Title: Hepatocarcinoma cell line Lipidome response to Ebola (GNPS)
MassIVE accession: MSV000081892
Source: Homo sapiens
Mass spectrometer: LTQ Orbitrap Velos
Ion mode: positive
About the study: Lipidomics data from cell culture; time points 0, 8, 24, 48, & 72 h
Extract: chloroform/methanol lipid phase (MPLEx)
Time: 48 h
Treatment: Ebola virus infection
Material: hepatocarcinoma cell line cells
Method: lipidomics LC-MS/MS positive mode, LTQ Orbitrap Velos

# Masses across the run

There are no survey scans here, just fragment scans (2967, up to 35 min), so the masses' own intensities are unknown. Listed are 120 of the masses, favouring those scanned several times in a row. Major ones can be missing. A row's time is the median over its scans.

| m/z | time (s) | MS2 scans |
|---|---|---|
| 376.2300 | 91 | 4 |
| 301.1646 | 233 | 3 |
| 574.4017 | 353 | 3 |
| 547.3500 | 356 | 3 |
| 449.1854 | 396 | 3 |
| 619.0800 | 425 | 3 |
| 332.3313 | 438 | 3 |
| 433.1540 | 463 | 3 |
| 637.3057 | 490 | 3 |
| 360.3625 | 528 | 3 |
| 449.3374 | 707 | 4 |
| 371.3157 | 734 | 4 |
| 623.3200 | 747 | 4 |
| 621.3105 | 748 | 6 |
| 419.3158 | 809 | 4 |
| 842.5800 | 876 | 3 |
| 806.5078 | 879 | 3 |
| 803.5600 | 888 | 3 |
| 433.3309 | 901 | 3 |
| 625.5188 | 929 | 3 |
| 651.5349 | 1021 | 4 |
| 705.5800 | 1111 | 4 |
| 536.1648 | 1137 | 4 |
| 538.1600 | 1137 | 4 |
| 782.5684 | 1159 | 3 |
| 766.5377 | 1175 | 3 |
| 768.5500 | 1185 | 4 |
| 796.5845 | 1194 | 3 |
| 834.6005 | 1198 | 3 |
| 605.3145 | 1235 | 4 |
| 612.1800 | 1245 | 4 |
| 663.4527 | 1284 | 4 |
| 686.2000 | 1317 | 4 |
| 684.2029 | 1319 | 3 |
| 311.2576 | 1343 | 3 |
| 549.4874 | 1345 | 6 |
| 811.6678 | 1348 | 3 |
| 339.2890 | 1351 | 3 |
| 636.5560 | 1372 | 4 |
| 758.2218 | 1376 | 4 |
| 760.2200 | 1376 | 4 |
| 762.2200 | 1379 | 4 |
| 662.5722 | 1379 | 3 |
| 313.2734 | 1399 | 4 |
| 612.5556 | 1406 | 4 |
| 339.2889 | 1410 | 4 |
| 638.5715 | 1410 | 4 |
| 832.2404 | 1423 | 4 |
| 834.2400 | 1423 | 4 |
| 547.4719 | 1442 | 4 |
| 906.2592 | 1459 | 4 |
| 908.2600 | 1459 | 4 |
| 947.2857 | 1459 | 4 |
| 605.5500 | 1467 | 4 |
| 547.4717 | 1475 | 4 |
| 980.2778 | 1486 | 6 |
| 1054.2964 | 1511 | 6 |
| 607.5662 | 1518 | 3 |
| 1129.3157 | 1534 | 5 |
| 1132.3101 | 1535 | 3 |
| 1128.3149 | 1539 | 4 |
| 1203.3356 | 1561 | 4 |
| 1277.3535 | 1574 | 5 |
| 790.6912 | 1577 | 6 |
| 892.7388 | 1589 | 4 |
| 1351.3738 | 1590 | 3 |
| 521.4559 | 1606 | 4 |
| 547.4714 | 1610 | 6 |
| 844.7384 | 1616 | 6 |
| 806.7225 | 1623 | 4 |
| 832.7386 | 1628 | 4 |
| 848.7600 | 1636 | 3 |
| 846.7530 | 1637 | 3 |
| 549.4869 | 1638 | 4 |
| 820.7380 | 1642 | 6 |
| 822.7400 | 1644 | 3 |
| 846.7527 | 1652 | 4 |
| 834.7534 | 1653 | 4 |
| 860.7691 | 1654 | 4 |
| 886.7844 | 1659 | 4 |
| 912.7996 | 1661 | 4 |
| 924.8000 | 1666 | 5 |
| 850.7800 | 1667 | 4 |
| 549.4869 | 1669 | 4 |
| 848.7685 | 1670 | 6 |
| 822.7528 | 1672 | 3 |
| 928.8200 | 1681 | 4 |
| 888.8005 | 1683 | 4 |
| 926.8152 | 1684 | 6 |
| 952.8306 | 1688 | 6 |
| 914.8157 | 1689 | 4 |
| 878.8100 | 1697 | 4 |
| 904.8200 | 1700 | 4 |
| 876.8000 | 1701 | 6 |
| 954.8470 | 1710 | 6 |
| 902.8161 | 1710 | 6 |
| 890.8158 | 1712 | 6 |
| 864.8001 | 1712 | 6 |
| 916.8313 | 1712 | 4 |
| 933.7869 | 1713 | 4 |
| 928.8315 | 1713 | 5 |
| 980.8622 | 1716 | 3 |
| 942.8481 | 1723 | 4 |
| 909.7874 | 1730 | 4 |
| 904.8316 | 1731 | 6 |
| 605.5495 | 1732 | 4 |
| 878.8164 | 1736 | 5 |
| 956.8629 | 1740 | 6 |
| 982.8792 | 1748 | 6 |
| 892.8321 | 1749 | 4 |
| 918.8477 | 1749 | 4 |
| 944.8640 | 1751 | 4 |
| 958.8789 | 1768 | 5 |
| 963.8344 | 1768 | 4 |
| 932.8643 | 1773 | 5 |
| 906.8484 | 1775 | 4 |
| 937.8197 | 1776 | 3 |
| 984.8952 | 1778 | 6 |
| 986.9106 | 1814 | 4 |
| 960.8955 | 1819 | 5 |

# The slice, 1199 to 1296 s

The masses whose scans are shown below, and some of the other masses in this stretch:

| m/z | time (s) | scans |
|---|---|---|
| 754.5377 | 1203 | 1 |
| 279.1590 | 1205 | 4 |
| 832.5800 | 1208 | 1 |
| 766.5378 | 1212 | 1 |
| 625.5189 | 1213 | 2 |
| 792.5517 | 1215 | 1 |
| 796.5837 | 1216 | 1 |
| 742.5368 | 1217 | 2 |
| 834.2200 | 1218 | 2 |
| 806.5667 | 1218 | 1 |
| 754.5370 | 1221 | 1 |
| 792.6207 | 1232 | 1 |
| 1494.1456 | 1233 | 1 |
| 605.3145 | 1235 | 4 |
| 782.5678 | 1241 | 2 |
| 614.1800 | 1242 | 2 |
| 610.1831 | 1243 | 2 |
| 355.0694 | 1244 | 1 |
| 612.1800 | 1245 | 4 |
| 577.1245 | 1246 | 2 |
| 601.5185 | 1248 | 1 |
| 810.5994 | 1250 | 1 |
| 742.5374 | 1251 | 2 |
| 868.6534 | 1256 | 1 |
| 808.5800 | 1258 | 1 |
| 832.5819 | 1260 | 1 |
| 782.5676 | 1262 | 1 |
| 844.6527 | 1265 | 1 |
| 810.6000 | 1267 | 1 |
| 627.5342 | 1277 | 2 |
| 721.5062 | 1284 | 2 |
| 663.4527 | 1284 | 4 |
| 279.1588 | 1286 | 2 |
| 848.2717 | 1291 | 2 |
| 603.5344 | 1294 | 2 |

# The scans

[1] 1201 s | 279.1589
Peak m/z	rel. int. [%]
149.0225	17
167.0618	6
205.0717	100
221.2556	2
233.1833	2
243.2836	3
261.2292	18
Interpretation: The ion is C16H23O4+. A better scan would help confirm this. Much of the strong signal is not assigned to this ion.

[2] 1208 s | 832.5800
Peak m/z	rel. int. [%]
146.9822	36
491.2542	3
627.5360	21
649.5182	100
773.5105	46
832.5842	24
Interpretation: Likely formula C46H84NO8P ([M+Na]+, ion C46H84NNaO8P+). Estimated probability 0.96. Likely class: Glycerophospholipids.
Peak assignments: 146.9822 = C2H5NaO4P+ | 773.5105 = C43H75NaO8P+ | 832.5842 = C46H84NNaO8P+ precursor

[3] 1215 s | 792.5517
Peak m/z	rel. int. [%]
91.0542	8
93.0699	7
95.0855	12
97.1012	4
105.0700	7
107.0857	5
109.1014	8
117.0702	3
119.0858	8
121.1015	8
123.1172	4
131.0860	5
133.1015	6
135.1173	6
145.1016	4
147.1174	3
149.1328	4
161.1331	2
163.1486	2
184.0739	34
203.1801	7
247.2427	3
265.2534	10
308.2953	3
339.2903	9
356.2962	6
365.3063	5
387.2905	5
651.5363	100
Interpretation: The ion is C45H79NO8P+. Estimated probability 1.00. Likely class: Glycerophospholipids.
Peak assignments: 91.0542 = C7H7+ | 93.0699 = C7H9+ | 95.0855 = C7H11+ | 97.1012 = C7H13+ | 105.0700 = C8H9+ | 107.0857 = C8H11+ | 109.1014 = C8H13+ | 119.0858 = C9H11+ | 121.1015 = C9H13+ | 123.1172 = C9H15+ | 131.0860 = C10H11+ | 133.1015 = C10H13+ | 135.1173 = C10H15+ | 184.0739 = C5H15NO4P+ | 203.1801 = C15H23+ | 265.2534 = C18H33O+ | 339.2903 = C21H39O3+ | 356.2962 = C24H38NO+ | 365.3063 = C23H41O3+ | 387.2905 = C25H39O3+ | 651.5363 = C43H71O4+

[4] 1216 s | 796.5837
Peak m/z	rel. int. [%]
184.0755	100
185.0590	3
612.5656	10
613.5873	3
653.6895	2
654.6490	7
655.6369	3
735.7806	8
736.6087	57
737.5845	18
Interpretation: Likely formula C45H82NO8P ([M+H]+, ion C45H83NO8P+). Estimated probability 1.00. Likely class: Glycerophospholipids.
Peak assignments: 184.0755 = C12H10NO+ | 737.5845 = C44H82O6P+

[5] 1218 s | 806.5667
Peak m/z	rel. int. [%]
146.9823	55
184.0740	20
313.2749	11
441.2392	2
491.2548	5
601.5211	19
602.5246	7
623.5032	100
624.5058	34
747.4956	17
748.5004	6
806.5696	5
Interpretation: Ion formula probably C44H82NNaO8P+. Estimated probability 0.74.
Peak assignments: 146.9823 = C2H5NaO4P+ | 313.2749 = C19H37O3+ | 491.2548 = C25H41NaO6P+ | 601.5211 = C39H69O4+ | 747.4956 = C41H73NaO8P+ | 806.5696 = C44H82NNaO8P+ precursor

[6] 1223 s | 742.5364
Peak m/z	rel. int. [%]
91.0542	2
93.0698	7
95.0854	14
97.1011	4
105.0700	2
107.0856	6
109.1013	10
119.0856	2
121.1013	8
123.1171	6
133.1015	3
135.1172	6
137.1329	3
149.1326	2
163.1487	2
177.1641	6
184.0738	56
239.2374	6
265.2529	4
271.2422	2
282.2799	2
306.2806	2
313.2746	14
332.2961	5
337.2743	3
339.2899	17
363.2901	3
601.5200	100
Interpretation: The ion is C41H77NO8P+. Estimated probability 1.00. Likely class: Glycerophospholipids.
Peak assignments: 93.0698 = C7H9+ | 95.0854 = C7H11+ | 107.0856 = C8H11+ | 109.1013 = C8H13+ | 121.1013 = C9H13+ | 123.1171 = C9H15+ | 135.1172 = C10H15+ | 177.1641 = C13H21+ | 184.0738 = C5H15NO4P+ | 239.2374 = C16H31O+ | 313.2746 = C19H37O3+ | 332.2961 = C22H38NO+ | 339.2899 = C21H39O3+ | 601.5200 = C39H69O4+

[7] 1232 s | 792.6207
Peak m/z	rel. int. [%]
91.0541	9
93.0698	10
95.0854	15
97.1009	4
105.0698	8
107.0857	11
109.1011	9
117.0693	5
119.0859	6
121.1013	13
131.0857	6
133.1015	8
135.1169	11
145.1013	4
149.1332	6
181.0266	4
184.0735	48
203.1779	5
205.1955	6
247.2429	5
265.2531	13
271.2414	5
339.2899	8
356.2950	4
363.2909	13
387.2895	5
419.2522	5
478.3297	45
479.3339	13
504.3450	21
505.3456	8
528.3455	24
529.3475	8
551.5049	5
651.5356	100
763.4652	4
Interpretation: Fragments with one fitting formula: 149.1332 C11H17+, 135.1169 C10H15+, 133.1015 C10H13+, 131.0857 C10H11+, 121.1013 C9H13+, 119.0859 C9H11+, 117.0693 C9H9+, 109.1011 C8H13+, 107.0857 C8H11+, 105.0698 C8H9+, 95.0854 C7H11+, 93.0698 C7H9+, 91.0541 C7H7+. No confident formula. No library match.

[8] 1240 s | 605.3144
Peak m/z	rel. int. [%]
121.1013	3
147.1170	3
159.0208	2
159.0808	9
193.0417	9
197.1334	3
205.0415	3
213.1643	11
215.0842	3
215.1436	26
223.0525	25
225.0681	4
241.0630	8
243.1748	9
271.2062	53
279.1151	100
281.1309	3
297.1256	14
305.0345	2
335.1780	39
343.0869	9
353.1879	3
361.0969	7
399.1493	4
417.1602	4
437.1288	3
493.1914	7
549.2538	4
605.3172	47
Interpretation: C33H50O6P2, seen as [M+H]+. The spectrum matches Bis (2,4-di-tert-butylphenyl) pentaerythritol diphosphite, CC(C)(C)c1ccc(OP2OCC3(CO2)COP(Oc2ccc(C(C)(C)C)cc2C(C)(C)C)OC3)c(C(C)(C)C)c1 (MSI level 2).
Peak assignments: 159.0808 = C11H11O+ | 213.1643 = C16H21+ | 215.1436 = C15H19O+ | 223.0525 = C11H12O3P+ | 243.1748 = C17H23O+ | 271.2062 = C19H27O+ | 279.1151 = C15H20O3P+ | 335.1780 = C19H28O3P+ | 605.3172 = C33H51O6P2+ precursor

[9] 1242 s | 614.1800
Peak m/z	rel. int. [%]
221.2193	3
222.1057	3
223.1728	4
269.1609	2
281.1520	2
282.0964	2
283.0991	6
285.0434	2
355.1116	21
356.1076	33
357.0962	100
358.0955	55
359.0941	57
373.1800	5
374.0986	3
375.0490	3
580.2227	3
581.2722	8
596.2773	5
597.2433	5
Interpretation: Ranked ion formulas (unconfirmed): C29H32N3O10S+, score 0.11. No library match.

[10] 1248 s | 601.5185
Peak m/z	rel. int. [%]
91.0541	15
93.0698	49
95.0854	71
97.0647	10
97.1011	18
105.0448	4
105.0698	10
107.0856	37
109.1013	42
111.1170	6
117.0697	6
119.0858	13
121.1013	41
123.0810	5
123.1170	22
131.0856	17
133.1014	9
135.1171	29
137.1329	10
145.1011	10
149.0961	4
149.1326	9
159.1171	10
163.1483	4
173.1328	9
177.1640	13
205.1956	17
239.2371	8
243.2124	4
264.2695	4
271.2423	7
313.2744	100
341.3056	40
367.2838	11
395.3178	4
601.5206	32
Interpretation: The ion is C39H69O4+. Estimated probability 0.97. Likely class: Glycerolipids.
Peak assignments: 91.0541 = C7H7+ | 93.0698 = C7H9+ | 95.0854 = C7H11+ | 97.0647 = C6H9O+ | 97.1011 = C7H13+ | 105.0698 = C8H9+ | 107.0856 = C8H11+ | 109.1013 = C8H13+ | 111.1170 = C8H15+ | 117.0697 = C9H9+ | 119.0858 = C9H11+ | 121.1013 = C9H13+ | 123.0810 = C8H11O+ | 123.1170 = C9H15+ | 131.0856 = C10H11+ | 133.1014 = C10H13+ | 135.1171 = C10H15+ | 137.1329 = C10H17+ | 145.1011 = C11H13+ | 149.1326 = C11H17+ | 159.1171 = C12H15+ | 173.1328 = C13H17+ | 177.1640 = C13H21+ | 205.1956 = C15H25+ | 239.2371 = C16H31O+ | 271.2423 = C20H31+ | 313.2744 = C19H37O3+ | 341.3056 = C21H41O3+ | 367.2838 = C22H39O4+ | 601.5206 = C39H69O4+ precursor

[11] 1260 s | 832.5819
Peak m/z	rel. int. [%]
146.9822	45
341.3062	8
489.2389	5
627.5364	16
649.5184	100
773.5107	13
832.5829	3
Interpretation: Tentatively the lipid PC 38:4 (C46H84NO8P, [M+Na]+). Estimated probability 0.50.
Peak assignments: 146.9822 = C2H5NaO4P+ | 341.3062 = C21H41O3+ | 489.2389 = C25H39NaO6P+ | 627.5364 = C41H71O4+ | 773.5107 = C43H75NaO8P+ | 832.5829 = C46H84NNaO8P+ precursor

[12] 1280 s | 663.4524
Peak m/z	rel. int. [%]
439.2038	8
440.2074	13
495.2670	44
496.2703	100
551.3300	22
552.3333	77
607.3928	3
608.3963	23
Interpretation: [M+H]+ of C42H63O4P, probably Tris(2,4-di-tert-butylphenyl)phosphate, CC(C)(C)c1ccc(OP(=O)(Oc2ccc(C(C)(C)C)cc2C(C)(C)C)Oc2ccc(C(C)(C)C)cc2C(C)(C)C)c(C(C)(C)C)c1.

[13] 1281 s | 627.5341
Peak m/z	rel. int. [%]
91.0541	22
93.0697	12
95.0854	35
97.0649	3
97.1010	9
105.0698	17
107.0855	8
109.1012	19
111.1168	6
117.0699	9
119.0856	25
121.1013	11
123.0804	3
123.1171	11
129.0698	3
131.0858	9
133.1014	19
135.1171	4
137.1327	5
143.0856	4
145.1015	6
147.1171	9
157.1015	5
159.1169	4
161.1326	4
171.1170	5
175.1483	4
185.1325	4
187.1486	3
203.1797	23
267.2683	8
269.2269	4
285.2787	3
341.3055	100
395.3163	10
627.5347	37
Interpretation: Likely formula C41H72O5 ([M+H-H2O]+, ion C41H71O4+). Estimated probability 0.95. Likely class: Glycerolipids.
Peak assignments: 91.0541 = C7H7+ | 93.0697 = C7H9+ | 95.0854 = C7H11+ | 97.1010 = C7H13+ | 105.0698 = C8H9+ | 107.0855 = C8H11+ | 109.1012 = C8H13+ | 111.1168 = C8H15+ | 117.0699 = C9H9+ | 119.0856 = C9H11+ | 121.1013 = C9H13+ | 123.1171 = C9H15+ | 131.0858 = C10H11+ | 133.1014 = C10H13+ | 137.1327 = C10H17+ | 145.1015 = C11H13+ | 147.1171 = C11H15+ | 157.1015 = C12H13+ | 171.1170 = C13H15+ | 203.1797 = C15H23+ | 267.2683 = C18H35O+ | 341.3055 = C21H41O3+ | 395.3163 = C24H43O4+ | 627.5347 = C41H71O4+ precursor

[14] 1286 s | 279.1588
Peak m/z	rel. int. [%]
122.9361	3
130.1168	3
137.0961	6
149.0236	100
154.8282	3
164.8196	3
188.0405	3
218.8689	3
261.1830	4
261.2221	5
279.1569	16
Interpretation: Tentatively Dibutyl phthalate, CCCCOC(=O)c1ccccc1C(=O)OCCCC or a related isomer (C16H22O4, [M+H]+). Estimated probability 0.57. Likely class: Benzene and substituted derivatives. A better scan would help confirm this.
Peak assignments: 137.0961 = C9H13O+ | 149.0236 = C8H5O3+ | 279.1569 = C16H23O4+ precursor

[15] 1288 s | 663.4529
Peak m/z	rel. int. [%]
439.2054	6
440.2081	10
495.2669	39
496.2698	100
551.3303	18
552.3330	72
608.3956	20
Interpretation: [M+H]+ of C42H63O4P, probably Tris(2,4-di-tert-butylphenyl)phosphate, CC(C)(C)c1ccc(OP(=O)(Oc2ccc(C(C)(C)C)cc2C(C)(C)C)Oc2ccc(C(C)(C)C)cc2C(C)(C)C)c(C(C)(C)C)c1.

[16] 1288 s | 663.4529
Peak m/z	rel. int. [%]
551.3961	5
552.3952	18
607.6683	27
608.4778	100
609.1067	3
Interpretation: The ion is C42H64O4P+. A better scan would help confirm this.

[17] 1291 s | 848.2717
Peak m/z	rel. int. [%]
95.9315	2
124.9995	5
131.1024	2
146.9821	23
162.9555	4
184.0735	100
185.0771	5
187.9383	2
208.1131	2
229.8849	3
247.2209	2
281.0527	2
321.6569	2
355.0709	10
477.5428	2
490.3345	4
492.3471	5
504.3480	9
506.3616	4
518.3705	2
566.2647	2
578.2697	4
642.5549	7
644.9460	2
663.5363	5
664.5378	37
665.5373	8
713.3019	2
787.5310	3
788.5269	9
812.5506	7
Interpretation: Reads as siloxane background ion. A better scan would help confirm this. Estimated probability 0.93.

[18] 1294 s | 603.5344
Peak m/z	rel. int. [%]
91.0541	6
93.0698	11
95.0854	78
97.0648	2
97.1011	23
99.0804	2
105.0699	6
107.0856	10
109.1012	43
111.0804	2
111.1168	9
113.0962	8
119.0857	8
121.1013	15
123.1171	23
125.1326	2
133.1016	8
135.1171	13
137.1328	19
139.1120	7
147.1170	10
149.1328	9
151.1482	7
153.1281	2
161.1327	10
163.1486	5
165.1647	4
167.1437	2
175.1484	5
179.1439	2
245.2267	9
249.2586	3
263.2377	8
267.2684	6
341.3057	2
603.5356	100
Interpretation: Likely formula C39H72O5 ([M+H-H2O]+, ion C39H71O4+). Estimated probability 0.92.
Peak assignments: 91.0541 = C7H7+ | 93.0698 = C7H9+ | 95.0854 = C7H11+ | 97.1011 = C7H13+ | 105.0699 = C8H9+ | 107.0856 = C8H11+ | 109.1012 = C8H13+ | 111.1168 = C8H15+ | 113.0962 = C7H13O+ | 119.0857 = C9H11+ | 121.1013 = C9H13+ | 123.1171 = C9H15+ | 133.1016 = C10H13+ | 135.1171 = C10H15+ | 137.1328 = C10H17+ | 139.1120 = C9H15O+ | 147.1170 = C11H15+ | 149.1328 = C11H17+ | 151.1482 = C11H19+ | 161.1327 = C12H17+ | 163.1486 = C12H19+ | 165.1647 = C12H21+ | 175.1484 = C13H19+ | 245.2267 = C18H29+ | 249.2586 = C18H33+ | 263.2377 = C18H31O+ | 267.2684 = C18H35O+ | 603.5356 = C39H71O4+ precursor

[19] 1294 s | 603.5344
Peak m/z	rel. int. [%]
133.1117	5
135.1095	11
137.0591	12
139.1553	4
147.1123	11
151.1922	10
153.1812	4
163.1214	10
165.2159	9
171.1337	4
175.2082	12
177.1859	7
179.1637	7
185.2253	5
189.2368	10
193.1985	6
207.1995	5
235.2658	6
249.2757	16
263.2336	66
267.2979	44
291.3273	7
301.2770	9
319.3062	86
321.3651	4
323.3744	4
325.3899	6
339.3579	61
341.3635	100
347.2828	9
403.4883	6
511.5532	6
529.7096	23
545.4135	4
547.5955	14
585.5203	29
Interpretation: Ion formula probably C39H71O4+.

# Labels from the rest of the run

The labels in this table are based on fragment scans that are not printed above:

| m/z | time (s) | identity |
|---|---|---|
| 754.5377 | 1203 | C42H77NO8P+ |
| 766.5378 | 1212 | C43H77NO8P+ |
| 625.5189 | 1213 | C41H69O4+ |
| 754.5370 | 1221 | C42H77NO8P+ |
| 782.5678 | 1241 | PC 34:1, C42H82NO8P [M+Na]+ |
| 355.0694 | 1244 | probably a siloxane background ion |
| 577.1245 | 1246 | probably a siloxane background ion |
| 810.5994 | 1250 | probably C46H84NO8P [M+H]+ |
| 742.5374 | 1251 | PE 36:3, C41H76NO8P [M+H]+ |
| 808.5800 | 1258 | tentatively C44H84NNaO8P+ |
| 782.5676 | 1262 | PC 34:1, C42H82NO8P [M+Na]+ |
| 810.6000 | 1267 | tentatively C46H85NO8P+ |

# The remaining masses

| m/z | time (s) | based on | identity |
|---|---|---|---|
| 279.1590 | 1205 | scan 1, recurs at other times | probably C16H23O4+ (the spectrum may be mixed) (perhaps background, or a peak's tail) |
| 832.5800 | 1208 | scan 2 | probably C46H84NO8P [M+Na]+ |
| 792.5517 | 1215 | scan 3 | C45H79NO8P+ |
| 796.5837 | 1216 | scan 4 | probably C45H82NO8P [M+H]+ |
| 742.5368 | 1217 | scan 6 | C41H77NO8P+ |
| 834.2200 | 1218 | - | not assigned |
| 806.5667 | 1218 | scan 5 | tentatively C44H82NNaO8P+ |
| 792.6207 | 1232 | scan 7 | not assigned |
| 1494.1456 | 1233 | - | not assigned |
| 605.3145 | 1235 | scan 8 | putatively Bis (2,4-di-tert-butylphenyl) pentaerythritol diphosphite, C33H50O6P2 [M+H]+, usually a lab contaminant |
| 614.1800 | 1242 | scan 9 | not assigned |
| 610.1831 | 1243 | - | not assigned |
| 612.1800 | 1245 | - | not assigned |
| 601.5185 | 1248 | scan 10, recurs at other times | C39H69O4+ (perhaps background, or a peak's tail) |
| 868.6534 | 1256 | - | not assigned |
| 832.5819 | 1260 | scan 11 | tentatively PC 38:4, C46H84NO8P [M+Na]+ |
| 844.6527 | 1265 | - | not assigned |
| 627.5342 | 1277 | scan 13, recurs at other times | probably C41H72O5 [M+H-H2O]+ (perhaps background, or a peak's tail) |
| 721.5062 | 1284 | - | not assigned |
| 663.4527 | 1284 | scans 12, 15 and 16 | likely Tris(2,4-di-tert-butylphenyl)phosphate, C42H63O4P [M+H]+, usually a lab contaminant |
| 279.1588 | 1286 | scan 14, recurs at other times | tentatively Dibutyl phthalate or an isomer, C16H22O4 [M+H]+, usually a lab contaminant (perhaps background, or a peak's tail) |
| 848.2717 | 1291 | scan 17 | probably a siloxane background ion |
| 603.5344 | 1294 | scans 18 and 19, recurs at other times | probably C39H72O5 [M+H-H2O]+ (perhaps background, or a peak's tail) |